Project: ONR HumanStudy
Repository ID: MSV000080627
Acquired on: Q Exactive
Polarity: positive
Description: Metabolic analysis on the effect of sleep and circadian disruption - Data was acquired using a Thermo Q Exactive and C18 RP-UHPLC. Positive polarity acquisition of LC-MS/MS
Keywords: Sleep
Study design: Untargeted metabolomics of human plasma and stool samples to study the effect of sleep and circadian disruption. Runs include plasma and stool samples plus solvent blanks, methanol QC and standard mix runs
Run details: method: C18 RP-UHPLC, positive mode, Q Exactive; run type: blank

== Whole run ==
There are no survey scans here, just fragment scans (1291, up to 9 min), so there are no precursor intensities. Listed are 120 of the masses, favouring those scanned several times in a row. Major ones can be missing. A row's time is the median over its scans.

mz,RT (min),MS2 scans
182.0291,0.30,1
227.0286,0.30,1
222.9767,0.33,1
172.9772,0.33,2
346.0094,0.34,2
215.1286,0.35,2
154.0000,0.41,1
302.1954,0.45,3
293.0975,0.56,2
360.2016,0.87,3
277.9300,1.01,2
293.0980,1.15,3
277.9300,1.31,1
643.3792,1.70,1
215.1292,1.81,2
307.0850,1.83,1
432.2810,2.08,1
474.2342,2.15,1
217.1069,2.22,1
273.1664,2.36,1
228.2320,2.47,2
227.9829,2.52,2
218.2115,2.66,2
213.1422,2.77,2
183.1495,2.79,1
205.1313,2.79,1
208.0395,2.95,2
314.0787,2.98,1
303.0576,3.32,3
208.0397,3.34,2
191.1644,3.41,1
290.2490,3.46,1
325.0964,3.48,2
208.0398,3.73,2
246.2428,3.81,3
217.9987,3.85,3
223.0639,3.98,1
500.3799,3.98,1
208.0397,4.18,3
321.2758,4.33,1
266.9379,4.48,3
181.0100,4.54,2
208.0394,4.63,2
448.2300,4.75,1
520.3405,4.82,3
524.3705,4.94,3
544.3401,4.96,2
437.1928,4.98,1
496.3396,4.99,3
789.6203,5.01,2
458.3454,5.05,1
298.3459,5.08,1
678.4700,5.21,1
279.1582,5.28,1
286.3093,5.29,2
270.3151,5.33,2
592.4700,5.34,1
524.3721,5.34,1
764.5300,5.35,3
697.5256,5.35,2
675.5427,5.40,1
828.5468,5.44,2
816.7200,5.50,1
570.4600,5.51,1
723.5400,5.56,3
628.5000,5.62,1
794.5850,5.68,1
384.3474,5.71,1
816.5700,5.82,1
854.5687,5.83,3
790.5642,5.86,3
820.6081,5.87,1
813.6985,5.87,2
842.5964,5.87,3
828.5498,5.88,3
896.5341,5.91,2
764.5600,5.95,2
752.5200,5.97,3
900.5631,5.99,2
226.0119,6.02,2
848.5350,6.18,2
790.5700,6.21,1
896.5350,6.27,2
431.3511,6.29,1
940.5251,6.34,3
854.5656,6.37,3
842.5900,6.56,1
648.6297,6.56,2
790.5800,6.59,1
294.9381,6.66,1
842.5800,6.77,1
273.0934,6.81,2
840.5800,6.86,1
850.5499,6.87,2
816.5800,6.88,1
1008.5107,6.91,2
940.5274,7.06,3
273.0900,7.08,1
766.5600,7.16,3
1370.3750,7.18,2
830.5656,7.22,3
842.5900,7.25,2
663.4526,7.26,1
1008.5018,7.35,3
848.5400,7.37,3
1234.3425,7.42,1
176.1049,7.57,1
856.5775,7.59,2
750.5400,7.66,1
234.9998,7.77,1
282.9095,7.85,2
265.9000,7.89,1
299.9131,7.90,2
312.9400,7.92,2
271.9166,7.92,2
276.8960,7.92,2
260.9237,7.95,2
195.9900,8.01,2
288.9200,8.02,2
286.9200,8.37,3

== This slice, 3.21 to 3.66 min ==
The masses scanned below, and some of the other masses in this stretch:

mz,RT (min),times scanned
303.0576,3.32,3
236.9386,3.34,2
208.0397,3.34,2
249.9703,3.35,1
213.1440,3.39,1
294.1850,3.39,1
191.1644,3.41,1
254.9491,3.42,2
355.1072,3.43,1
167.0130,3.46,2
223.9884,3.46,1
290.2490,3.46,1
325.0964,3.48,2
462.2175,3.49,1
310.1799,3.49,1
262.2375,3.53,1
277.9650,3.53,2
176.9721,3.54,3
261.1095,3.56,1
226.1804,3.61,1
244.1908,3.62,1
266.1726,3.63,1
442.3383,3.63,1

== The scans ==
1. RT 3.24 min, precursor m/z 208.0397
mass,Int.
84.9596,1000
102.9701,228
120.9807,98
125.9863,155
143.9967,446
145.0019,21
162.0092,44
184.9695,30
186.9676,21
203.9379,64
Probably not a sample metabolite as such: calcium adduct ion, CaC7H10N3O2+. Estimated probability 0.80.

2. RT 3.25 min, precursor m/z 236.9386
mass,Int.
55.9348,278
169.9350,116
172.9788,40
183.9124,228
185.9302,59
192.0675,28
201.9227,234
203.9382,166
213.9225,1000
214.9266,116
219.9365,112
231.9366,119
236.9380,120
Likely inorganic or metal-containing ion. Estimated probability 0.80.

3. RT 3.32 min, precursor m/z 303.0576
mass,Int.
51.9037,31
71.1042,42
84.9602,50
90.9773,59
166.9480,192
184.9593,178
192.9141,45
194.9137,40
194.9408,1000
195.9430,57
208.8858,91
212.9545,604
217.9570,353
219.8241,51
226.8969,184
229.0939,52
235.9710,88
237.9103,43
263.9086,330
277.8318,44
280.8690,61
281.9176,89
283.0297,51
Likely inorganic or metal-containing ion. Estimated probability 0.80.

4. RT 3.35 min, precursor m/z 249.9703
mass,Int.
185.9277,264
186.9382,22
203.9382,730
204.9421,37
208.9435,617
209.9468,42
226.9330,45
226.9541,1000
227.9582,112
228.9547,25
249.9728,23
Likely inorganic or metal-containing ion. Estimated probability 0.80.

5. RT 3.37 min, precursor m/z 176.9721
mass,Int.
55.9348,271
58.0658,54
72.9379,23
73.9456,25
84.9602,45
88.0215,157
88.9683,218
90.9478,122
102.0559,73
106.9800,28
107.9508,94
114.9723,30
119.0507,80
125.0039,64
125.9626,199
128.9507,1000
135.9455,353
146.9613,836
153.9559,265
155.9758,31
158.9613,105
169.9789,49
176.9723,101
Likely inorganic or metal-containing ion. Estimated probability 0.80.

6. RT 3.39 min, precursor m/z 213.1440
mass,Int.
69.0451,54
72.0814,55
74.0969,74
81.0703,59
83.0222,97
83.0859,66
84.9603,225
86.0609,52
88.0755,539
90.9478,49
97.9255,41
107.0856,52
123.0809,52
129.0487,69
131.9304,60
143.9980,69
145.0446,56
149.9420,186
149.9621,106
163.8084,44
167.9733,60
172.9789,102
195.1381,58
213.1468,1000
Best ion formula, uncertain: C10H22NaO3+. This ion alone may not settle the call.

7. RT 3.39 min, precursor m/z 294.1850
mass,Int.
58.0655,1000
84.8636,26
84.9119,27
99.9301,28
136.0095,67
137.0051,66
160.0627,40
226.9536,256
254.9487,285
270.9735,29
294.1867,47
[M+H]+ of C20H23NO; best candidate, uncertain: E-10-Hydroxyamitriptyline, CN(C)CCC=C1c2ccccc2CC(O)c2ccccc21. Estimated probability 0.61. Class: Dibenzocycloheptenes. This scan alone may not settle the call.
Annotated peaks:
- m/z 294.1867 C20H24NO+ (precursor)
- m/z 58.0655 C3H8N+
Structure candidates for C20H23NO [M+H]+, most likely first:
- 0.61 E-10-Hydroxyamitriptyline, CN(C)CCC=C1c2ccccc2CC(O)c2ccccc21
- 0.06 CN(C)CCCC1(O)c2ccccc2C=Cc2ccccc21
- 0.33 something else

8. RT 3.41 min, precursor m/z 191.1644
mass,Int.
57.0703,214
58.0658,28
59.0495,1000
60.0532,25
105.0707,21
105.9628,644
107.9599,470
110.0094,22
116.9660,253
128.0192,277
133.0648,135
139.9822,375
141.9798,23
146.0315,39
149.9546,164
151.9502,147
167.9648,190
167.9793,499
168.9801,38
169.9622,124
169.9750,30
Best ion formula, uncertain: C10H23O3+. Some main peaks are unassigned, so the spectrum may be mixed.

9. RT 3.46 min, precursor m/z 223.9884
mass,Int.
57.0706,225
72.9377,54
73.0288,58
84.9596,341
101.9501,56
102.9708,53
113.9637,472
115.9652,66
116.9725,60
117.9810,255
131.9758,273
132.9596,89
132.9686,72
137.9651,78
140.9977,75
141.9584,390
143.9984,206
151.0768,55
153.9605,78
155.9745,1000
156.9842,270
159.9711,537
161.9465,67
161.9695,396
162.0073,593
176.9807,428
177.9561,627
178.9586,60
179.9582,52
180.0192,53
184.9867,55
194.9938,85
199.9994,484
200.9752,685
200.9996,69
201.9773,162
Likely inorganic or metal-containing ion. This scan alone may not settle the call. Estimated probability 0.78.

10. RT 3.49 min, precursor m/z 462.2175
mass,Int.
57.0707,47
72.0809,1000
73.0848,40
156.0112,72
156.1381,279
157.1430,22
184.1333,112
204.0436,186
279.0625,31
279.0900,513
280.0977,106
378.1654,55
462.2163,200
Best ion formula, uncertain: C22H32N5O4S+. Estimated probability 0.69.
Annotated peaks:
- m/z 462.2163 C22H32N5O4S+ (precursor)
- m/z 279.0900 C12H15N4O2S+
- m/z 184.1333 C10H18NO2+
- m/z 156.1381 C9H18NO+
- m/z 156.0112 C6H6NO2S+
- m/z 72.0809 C4H10N+
- m/z 57.0707 C4H9+

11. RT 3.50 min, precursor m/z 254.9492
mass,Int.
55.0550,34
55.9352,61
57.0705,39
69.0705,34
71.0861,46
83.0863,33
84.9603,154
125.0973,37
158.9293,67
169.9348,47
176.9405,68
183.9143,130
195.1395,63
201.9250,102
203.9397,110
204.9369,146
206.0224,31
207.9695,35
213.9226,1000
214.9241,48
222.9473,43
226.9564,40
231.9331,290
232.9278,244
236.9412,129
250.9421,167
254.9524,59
Likely inorganic or metal-containing ion. Estimated probability 0.80.

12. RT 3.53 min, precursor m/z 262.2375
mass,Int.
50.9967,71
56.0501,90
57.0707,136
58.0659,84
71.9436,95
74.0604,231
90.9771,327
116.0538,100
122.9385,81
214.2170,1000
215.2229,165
No confident match or formula.

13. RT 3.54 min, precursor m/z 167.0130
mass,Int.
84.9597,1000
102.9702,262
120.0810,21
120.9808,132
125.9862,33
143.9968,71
Likely inorganic or metal-containing ion. Estimated probability 0.80.

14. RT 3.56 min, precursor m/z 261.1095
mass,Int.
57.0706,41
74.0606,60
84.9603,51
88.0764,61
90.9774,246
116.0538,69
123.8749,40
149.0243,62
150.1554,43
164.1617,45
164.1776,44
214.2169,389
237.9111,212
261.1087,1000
Likely inorganic or metal-containing ion. This scan alone may not settle the call. Estimated probability 0.78.

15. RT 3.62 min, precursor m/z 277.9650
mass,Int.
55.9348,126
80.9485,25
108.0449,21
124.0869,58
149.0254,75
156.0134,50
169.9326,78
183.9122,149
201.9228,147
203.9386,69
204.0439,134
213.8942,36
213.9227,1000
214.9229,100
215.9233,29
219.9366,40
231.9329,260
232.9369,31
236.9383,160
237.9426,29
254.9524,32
Likely inorganic or metal-containing ion. Estimated probability 0.80.

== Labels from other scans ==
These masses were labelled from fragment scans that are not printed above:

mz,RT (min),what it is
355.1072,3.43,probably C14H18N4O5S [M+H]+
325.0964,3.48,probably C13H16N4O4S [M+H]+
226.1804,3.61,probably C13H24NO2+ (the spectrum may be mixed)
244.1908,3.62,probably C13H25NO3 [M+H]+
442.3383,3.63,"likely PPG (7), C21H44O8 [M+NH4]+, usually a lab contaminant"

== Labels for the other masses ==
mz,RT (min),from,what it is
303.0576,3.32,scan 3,probably an inorganic or metal-containing ion
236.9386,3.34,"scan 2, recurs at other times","probably an inorganic or metal-containing ion (perhaps background, or a peak's tail)"
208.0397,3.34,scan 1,probably a calcium adduct ion
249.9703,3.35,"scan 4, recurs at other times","probably an inorganic or metal-containing ion (perhaps background, or a peak's tail)"
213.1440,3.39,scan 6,tentatively C10H22NaO3+
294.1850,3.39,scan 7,"tentatively E-10-Hydroxyamitriptyline, C20H23NO [M+H]+"
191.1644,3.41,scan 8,tentatively C10H23O3+ (the spectrum may be mixed)
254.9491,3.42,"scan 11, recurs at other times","probably an inorganic or metal-containing ion (perhaps background, or a peak's tail)"
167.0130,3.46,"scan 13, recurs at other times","probably an inorganic or metal-containing ion (perhaps background, or a peak's tail)"
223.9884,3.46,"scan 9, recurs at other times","probably an inorganic or metal-containing ion (perhaps background, or a peak's tail)"
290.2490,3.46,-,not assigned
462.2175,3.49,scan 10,tentatively C22H32N5O4S+
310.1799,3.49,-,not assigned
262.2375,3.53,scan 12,not assigned
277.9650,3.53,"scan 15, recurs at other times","probably an inorganic or metal-containing ion (perhaps background, or a peak's tail)"
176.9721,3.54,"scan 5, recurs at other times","probably an inorganic or metal-containing ion (perhaps background, or a peak's tail)"
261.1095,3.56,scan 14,probably an inorganic or metal-containing ion
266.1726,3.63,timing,probably [M+Na]+ of the molecule that gives 244.1908 (C13H25NO3)

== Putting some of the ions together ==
- At 3.62 min, 2 masses probably come from one molecule, C13H25NO3: 244.1908 [M+H]+ and 266.1726 [M+Na]+.